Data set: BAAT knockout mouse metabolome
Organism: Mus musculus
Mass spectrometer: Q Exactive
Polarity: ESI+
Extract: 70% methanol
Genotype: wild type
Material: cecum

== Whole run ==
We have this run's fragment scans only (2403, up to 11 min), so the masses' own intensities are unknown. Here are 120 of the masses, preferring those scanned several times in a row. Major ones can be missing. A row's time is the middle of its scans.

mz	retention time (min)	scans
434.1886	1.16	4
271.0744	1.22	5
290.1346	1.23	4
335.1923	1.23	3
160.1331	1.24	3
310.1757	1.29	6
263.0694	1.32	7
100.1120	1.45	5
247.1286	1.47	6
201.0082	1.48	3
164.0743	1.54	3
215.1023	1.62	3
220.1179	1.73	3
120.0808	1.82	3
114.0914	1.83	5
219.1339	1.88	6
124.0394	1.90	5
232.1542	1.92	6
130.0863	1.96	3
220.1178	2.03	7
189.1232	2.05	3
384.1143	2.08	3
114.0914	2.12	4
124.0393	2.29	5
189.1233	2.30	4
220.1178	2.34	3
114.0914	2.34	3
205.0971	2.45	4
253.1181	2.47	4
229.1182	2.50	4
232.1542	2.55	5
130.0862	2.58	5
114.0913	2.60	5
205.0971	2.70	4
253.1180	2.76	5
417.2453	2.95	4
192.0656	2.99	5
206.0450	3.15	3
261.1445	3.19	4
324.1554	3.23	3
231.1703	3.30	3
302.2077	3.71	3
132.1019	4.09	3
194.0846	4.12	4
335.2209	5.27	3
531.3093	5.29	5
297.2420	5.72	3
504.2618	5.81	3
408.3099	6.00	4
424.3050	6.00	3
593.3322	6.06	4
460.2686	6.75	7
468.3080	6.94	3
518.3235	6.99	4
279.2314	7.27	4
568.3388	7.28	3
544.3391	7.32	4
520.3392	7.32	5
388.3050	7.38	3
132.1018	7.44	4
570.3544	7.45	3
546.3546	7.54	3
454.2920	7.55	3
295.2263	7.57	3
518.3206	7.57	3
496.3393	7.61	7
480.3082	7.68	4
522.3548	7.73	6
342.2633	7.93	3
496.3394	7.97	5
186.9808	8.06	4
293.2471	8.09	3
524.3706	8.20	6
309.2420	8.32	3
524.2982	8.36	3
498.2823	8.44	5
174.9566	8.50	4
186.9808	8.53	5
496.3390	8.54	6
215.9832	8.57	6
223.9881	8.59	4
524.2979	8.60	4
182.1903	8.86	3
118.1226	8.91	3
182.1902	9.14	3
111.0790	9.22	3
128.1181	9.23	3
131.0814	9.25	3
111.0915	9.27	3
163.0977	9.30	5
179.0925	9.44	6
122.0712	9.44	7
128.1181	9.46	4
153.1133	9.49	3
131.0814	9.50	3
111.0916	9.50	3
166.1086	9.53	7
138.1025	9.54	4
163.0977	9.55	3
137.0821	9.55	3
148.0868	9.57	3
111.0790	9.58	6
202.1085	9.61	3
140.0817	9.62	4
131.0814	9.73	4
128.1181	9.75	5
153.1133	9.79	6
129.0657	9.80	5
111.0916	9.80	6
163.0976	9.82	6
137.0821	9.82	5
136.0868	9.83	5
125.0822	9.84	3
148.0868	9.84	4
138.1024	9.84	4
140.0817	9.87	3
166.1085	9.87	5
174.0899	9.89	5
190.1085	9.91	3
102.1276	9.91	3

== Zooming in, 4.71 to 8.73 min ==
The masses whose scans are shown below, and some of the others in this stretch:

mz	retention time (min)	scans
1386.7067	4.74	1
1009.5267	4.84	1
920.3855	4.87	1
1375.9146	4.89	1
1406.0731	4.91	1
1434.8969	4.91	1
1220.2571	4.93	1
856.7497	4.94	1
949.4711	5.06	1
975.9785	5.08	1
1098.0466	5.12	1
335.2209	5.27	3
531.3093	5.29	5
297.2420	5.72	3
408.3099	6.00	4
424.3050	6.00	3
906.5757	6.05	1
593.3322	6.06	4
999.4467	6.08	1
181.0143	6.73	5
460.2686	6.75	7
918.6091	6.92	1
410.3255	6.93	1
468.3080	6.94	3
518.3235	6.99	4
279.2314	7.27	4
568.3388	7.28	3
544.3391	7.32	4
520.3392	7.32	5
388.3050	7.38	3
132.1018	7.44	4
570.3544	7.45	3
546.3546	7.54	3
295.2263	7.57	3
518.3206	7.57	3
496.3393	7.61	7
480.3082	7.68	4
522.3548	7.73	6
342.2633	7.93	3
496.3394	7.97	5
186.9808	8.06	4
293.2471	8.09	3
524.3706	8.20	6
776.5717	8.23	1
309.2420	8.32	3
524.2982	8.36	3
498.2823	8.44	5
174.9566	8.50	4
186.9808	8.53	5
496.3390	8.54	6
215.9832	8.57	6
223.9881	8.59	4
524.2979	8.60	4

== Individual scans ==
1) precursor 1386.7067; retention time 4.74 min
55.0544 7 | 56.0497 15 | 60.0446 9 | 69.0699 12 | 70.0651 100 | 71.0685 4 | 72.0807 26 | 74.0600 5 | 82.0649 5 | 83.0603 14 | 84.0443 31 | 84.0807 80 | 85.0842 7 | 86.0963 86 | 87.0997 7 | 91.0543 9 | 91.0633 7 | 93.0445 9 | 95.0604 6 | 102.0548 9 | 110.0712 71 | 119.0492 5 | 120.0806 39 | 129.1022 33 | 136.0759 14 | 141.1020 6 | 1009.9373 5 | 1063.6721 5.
Small ions: 141.1020 C7H13N2O+, 136.0759 C8H10NO+, 129.1022 C6H13N2O+, 120.0806 C8H10N+, 110.0712 C5H8N3+, 102.0548 C4H8NO2+, 95.0604 C5H7N2+, 93.0445 C5H5N2+, 91.0543 C7H7+, 86.0963 C5H12N+, 84.0807 C5H10N+, 84.0443 C4H6NO+, 83.0603 C4H7N2+, 82.0649 C5H8N+, 74.0600 C3H8NO+, 72.0807 C4H10N+, 70.0651 C4H8N+, 69.0699 C5H9+, 60.0446 C2H6NO+, 56.0497 C3H6N+, 55.0544 C4H7+. No formula scored well. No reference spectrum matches.

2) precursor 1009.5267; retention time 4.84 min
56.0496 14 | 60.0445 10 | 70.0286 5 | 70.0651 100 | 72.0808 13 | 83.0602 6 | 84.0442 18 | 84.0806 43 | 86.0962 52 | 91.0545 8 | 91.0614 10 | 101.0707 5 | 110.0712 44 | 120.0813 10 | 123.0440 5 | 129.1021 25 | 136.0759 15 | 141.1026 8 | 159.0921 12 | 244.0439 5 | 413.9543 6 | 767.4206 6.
Tentative composition C60H73N4O10+. Another ion of the same compound would help confirm this.
Peak formulas, by exact mass: 159.0921: C10H11N2+; 141.1026: C7H13N2O+; 136.0759: C8H10NO+; 129.1021: C6H13N2O+; 123.0440: C7H7O2+; 120.0813: C8H10N+; 110.0712: C5H8N3+; 101.0707: C4H9N2O+; 91.0545: C7H7+; 86.0962: C5H12N+; 84.0806: C5H10N+; 84.0442: C4H6NO+; 83.0602: C4H7N2+; 72.0808: C4H10N+; 70.0651: C4H8N+; 70.0286: C3H4NO+; 60.0445: C2H6NO+; 56.0496: C3H6N+

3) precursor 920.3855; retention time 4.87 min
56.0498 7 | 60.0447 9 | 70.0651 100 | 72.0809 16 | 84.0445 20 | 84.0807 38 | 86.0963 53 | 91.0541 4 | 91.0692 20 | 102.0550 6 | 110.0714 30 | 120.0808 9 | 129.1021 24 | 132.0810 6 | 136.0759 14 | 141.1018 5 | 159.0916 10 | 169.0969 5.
Small ions: 159.0916 C10H11N2+, 141.1018 C7H13N2O+, 136.0759 C8H10NO+, 132.0810 C9H10N+, 129.1021 C6H13N2O+, 120.0808 C8H10N+, 110.0714 C5H8N3+, 102.0550 C4H8NO2+, 86.0963 C5H12N+, 84.0807 C5H10N+, 84.0445 C4H6NO+, 72.0809 C4H10N+, 70.0651 C4H8N+, 60.0447 C2H6NO+, 56.0498 C3H6N+. No formula scored well. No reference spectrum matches.

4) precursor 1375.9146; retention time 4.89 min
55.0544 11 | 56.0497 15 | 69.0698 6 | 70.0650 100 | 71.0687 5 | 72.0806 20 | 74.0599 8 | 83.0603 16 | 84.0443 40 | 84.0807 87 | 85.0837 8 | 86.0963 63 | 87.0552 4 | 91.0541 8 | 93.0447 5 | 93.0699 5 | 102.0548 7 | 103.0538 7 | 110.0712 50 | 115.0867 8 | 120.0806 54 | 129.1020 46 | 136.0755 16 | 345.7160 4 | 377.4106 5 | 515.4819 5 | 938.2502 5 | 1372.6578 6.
Small ions: 136.0755 C8H10NO+, 129.1020 C6H13N2O+, 120.0806 C8H10N+, 115.0867 C5H11N2O+, 110.0712 C5H8N3+, 103.0538 C8H7+, 102.0548 C4H8NO2+, 93.0447 C5H5N2+, 91.0541 C7H7+, 86.0963 C5H12N+, 84.0807 C5H10N+, 84.0443 C4H6NO+, 83.0603 C4H7N2+, 74.0599 C3H8NO+, 72.0806 C4H10N+, 70.0650 C4H8N+, 69.0698 C5H9+, 56.0497 C3H6N+, 55.0544 C4H7+. No formula scored well. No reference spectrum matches.

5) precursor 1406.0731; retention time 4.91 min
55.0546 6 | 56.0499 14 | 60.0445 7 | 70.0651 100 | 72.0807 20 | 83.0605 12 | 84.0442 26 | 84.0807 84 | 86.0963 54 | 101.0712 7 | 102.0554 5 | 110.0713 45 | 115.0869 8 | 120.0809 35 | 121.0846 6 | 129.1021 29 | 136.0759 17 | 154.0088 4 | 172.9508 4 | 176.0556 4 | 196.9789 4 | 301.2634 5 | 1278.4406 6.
Small ions: 136.0759 C8H10NO+, 129.1021 C6H13N2O+, 120.0809 C8H10N+, 115.0869 C5H11N2O+, 110.0713 C5H8N3+, 101.0712 C4H9N2O+, 86.0963 C5H12N+, 84.0807 C5H10N+, 84.0442 C4H6NO+, 83.0605 C4H7N2+, 72.0807 C4H10N+, 70.0651 C4H8N+, 60.0445 C2H6NO+, 56.0499 C3H6N+, 55.0546 C4H7+. No formula scored well. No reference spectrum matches.

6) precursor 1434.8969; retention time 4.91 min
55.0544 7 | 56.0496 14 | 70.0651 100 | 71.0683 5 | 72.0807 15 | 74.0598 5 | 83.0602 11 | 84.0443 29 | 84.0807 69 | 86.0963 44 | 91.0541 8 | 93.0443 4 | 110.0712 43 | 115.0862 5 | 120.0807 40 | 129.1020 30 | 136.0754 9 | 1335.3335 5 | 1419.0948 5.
Small ions: 136.0754 C8H10NO+, 129.1020 C6H13N2O+, 120.0807 C8H10N+, 110.0712 C5H8N3+, 91.0541 C7H7+, 86.0963 C5H12N+, 84.0807 C5H10N+, 84.0443 C4H6NO+, 83.0602 C4H7N2+, 72.0807 C4H10N+, 70.0651 C4H8N+, 56.0496 C3H6N+, 55.0544 C4H7+. No formula scored well. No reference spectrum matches.

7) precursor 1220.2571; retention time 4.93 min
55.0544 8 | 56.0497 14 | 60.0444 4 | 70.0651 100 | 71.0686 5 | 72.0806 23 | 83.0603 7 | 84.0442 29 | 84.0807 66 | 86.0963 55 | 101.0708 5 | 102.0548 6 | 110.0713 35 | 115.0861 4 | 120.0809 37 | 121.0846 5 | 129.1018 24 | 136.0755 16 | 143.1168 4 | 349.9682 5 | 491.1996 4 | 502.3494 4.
Small ions: 136.0755 C8H10NO+, 120.0809 C8H10N+, 110.0713 C5H8N3+, 102.0548 C4H8NO2+, 86.0963 C5H12N+, 84.0807 C5H10N+, 84.0442 C4H6NO+, 83.0603 C4H7N2+, 72.0806 C4H10N+, 70.0651 C4H8N+, 56.0497 C3H6N+, 55.0544 C4H7+. No formula scored well. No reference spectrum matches.

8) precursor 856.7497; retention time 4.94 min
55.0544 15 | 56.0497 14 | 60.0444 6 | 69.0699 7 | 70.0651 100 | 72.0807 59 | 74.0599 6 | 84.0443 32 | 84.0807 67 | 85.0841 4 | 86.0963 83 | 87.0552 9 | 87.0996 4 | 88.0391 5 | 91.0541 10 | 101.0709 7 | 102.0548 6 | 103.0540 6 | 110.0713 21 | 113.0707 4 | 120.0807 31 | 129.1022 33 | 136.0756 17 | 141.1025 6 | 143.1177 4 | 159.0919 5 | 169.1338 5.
Small ions: 169.1338 C9H17N2O+, 141.1025 C7H13N2O+, 136.0756 C8H10NO+, 129.1022 C6H13N2O+, 120.0807 C8H10N+, 110.0713 C5H8N3+, 103.0540 C8H7+, 102.0548 C4H8NO2+, 101.0709 C4H9N2O+, 91.0541 C7H7+, 87.0552 C3H7N2O+, 86.0963 C5H12N+, 84.0807 C5H10N+, 84.0443 C4H6NO+, 74.0599 C3H8NO+, 72.0807 C4H10N+, 70.0651 C4H8N+, 69.0699 C5H9+, 60.0444 C2H6NO+, 56.0497 C3H6N+, 55.0544 C4H7+. No formula scored well. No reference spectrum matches.

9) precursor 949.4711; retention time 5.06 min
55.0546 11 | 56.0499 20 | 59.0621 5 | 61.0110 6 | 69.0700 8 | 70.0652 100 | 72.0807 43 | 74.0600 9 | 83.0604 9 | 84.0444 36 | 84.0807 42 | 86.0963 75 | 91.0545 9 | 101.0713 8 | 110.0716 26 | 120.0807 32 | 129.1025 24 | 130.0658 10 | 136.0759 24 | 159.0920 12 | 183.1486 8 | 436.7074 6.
Small ions: 159.0920 C10H11N2+, 136.0759 C8H10NO+, 129.1025 C6H13N2O+, 120.0807 C8H10N+, 101.0713 C4H9N2O+, 91.0545 C7H7+, 86.0963 C5H12N+, 84.0807 C5H10N+, 84.0444 C4H6NO+, 83.0604 C4H7N2+, 74.0600 C3H8NO+, 72.0807 C4H10N+, 70.0652 C4H8N+, 69.0700 C5H9+, 56.0499 C3H6N+, 55.0546 C4H7+. No formula scored well. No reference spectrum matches.

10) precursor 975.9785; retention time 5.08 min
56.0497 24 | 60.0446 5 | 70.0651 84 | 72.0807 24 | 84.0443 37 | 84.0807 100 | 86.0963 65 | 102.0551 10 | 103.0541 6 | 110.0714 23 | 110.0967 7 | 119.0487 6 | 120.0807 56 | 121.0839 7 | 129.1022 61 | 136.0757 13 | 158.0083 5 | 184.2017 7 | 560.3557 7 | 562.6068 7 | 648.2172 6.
Small ions: 136.0757 C8H10NO+, 129.1022 C6H13N2O+, 120.0807 C8H10N+, 110.0967 C7H12N+, 110.0714 C5H8N3+, 103.0541 C8H7+, 102.0551 C4H8NO2+, 86.0963 C5H12N+, 84.0807 C5H10N+, 84.0443 C4H6NO+, 72.0807 C4H10N+, 70.0651 C4H8N+, 56.0497 C3H6N+. No formula scored well. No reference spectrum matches.

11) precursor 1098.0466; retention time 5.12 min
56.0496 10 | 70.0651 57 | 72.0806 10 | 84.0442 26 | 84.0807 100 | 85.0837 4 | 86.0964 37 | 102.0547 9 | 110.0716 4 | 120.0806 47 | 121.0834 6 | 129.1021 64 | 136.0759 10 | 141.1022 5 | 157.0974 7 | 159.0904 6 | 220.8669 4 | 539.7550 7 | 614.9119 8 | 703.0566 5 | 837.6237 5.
Small ions: 157.0974 C7H13N2O2+, 136.0759 C8H10NO+, 129.1021 C6H13N2O+, 120.0806 C8H10N+, 102.0547 C4H8NO2+, 86.0964 C5H12N+, 84.0807 C5H10N+, 84.0442 C4H6NO+, 72.0806 C4H10N+, 70.0651 C4H8N+, 56.0496 C3H6N+. No formula scored well. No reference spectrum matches.

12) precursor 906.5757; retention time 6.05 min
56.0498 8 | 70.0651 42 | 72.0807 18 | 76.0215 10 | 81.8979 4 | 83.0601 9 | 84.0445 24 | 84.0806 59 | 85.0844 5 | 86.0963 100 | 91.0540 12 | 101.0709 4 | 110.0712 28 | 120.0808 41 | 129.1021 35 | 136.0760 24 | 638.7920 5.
Small ions: 136.0760 C8H10NO+, 129.1021 C6H13N2O+, 120.0808 C8H10N+, 110.0712 C5H8N3+, 91.0540 C7H7+, 86.0963 C5H12N+, 84.0806 C5H10N+, 84.0445 C4H6NO+, 83.0601 C4H7N2+, 72.0807 C4H10N+, 70.0651 C4H8N+, 56.0498 C3H6N+. No formula scored well. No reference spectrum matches.

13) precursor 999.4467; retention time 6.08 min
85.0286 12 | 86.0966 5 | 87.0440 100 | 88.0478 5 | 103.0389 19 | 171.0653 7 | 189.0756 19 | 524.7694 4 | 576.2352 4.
Small ions: 171.0653 C8H11O4+, 103.0389 C4H7O3+, 87.0440 C4H7O2+, 85.0286 C4H5O2+. No formula scored well. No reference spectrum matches.

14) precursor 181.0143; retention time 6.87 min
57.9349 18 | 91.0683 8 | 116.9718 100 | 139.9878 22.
Reads as inorganic or metal-containing ion. A better scan would help confirm this.

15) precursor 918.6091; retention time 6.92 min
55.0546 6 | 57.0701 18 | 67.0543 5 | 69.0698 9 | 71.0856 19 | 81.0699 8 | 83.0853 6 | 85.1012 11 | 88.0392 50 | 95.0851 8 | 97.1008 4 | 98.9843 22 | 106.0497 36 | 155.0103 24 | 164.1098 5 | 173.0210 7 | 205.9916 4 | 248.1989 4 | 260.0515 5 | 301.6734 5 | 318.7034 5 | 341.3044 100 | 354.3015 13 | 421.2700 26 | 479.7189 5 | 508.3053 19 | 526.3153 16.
Small ions: 106.0497 C3H8NO3+, 95.0851 C7H11+, 88.0392 C3H6NO2+, 85.1012 C6H13+, 83.0853 C6H11+, 81.0699 C6H9+, 71.0856 C5H11+, 69.0698 C5H9+, 57.0701 C4H9+, 55.0546 C4H7+. No formula scored well. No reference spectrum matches.

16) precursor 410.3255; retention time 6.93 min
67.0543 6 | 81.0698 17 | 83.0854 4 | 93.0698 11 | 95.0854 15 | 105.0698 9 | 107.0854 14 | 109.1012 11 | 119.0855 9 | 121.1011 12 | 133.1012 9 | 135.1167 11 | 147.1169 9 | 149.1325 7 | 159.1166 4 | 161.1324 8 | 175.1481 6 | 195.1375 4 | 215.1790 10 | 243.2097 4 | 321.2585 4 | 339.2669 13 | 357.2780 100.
Formula C24H40O4, ion [M+NH4]+. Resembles ChenoDeoxyCholic acid (C12CCC3(C)C(C(C)CCC(=O)O)CCC3C1C(O)CC1CC(O)CCC12C) but not peak for peak; possibly an isomer. The isomer Deoxycholic acid (CC(CCC(=O)O)C1CCC2C3CCC4CC(O)CCC4(C)C3CC(O)C12C) fits about as well. Class: Lipids and lipid-like molecules > Steroids and steroid derivatives.
Peak formulas, by exact mass: 357.2780: C24H37O2+ (loss of 2 H2O + NH3); 339.2669: C24H35O+; 321.2585: C24H33+; 215.1790: C16H23+; 195.1375: C12H19O2+; 175.1481: C13H19+; 161.1324: C12H17+; 159.1166: C12H15+; 149.1325: C11H17+; 147.1169: C11H15+; 135.1167: C10H15+; 133.1012: C10H13+; 121.1011: C9H13+; 119.0855: C9H11+; 109.1012: C8H13+; 107.0854: C8H11+; 105.0698: C8H9+; 95.0854: C7H11+; 93.0698: C7H9+; 83.0854: C6H11+; 81.0698: C6H9+; 67.0543: C5H7+

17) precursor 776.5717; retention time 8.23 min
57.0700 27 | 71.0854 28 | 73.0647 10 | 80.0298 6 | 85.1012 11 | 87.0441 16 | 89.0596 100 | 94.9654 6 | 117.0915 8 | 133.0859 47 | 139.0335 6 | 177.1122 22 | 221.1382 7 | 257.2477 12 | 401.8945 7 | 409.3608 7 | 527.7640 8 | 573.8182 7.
C38H82NO14+; most likely C38H78O14 as [M+NH4]+. No structure assigned. Likely class: Organooxygen compounds.
Peak formulas, by exact mass: 257.2477: C16H33O2+; 221.1382: C10H21O5+; 177.1122: C8H17O4+; 133.0859: C6H13O3+; 117.0915: C6H13O2+; 89.0596: C4H9O2+; 87.0441: C4H7O2+; 85.1012: C6H13+; 73.0647: C4H9O+; 71.0854: C5H11+; 57.0700: C4H9+
Structure candidates for C38H78O14 [M+NH4]+, most likely first: CCCCCCCCCCCCOCCOCCOCCOCCOCCOCCOCCOCCOCCOCCOCCOCCOCCO 0.47; something else 0.53

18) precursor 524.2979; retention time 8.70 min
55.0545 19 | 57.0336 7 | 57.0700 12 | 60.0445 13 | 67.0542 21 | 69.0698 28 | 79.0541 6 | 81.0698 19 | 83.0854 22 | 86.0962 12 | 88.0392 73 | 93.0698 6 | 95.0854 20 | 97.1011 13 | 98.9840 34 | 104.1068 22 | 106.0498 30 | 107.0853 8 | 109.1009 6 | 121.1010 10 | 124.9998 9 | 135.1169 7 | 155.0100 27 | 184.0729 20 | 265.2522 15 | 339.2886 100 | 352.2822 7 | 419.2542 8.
[M+H]+ of LPS 18:1, C24H46NO9P.
Peak formulas, by exact mass: 419.2542: C21H40O6P+ (loss of C3H7NO3); 339.2886: C21H39O3+ (loss of C3H8NO6P); 265.2522: C18H33O+; 184.0729: C5H15NO4P+; 155.0100: C3H8O5P+; 135.1169: C10H15+; 124.9998: C2H6O4P+; 121.1010: C9H13+; 109.1009: C8H13+; 107.0853: C8H11+; 106.0498: C3H8NO3+; 104.1068: C5H14NO+; 98.9840: H4O4P+; 97.1011: C7H13+; 95.0854: C7H11+; 93.0698: C7H9+; 88.0392: C3H6NO2+; 86.0962: C5H12N+; 83.0854: C6H11+; 81.0698: C6H9+; 79.0541: C6H7+; 69.0698: C5H9+; 67.0542: C5H7+; 60.0445: C2H6NO+; 57.0700: C4H9+; 57.0336: C3H5O+; 55.0545: C4H7+

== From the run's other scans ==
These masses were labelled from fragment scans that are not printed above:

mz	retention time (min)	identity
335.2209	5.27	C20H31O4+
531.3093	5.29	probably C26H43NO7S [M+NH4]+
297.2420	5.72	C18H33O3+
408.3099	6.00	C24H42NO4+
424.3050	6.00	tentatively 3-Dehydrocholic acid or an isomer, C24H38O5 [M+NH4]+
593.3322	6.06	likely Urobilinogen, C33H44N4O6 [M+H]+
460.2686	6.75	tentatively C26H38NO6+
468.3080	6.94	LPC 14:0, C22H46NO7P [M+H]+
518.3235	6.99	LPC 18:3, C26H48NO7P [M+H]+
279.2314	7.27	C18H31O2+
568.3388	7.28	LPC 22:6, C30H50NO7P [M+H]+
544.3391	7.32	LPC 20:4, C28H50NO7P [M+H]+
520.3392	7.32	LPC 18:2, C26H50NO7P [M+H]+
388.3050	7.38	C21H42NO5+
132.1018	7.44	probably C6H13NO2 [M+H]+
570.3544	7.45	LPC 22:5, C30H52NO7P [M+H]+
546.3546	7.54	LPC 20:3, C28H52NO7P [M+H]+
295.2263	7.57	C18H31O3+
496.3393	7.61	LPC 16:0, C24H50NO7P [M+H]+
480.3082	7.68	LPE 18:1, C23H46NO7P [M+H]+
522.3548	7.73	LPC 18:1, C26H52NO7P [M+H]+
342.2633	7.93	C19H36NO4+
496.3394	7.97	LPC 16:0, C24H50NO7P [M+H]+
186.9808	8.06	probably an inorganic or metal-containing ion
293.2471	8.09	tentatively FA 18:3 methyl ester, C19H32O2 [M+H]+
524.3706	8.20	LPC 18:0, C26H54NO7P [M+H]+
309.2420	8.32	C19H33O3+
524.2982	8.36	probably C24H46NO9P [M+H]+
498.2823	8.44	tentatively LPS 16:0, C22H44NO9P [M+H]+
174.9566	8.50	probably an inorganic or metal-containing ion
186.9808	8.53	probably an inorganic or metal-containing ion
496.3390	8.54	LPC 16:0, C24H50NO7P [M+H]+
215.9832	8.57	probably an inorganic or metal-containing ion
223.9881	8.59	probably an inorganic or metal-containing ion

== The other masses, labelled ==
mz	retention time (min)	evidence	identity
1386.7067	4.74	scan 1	unknown
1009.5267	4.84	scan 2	tentatively C60H73N4O10+
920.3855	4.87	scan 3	unknown
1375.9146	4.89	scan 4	unknown
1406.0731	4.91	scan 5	unknown
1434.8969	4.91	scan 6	unknown
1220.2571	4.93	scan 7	unknown
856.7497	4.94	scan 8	unknown
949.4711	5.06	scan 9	unknown
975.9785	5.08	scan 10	unknown
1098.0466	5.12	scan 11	unknown
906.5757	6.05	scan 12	unknown
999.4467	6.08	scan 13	unknown
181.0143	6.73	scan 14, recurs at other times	probably an inorganic or metal-containing ion (perhaps background, or a peak's tail)
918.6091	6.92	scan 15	unknown
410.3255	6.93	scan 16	tentatively ChenoDeoxyCholic acid or an isomer, C24H40O4 [M+NH4]+
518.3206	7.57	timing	probably [M+Na]+ of the molecule that gives 496.3393 (LPC 16:0)
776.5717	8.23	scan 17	probably C38H78O14 [M+NH4]+, in a PEG-type series, so probably a contaminant
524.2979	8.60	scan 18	LPS 18:1, C24H46NO9P [M+H]+

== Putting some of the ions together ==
- At 7.61 min, 2 masses probably come from one molecule, LPC 16:0 (C24H50NO7P): 496.3393 [M+H]+ and 518.3206 [M+Na]+.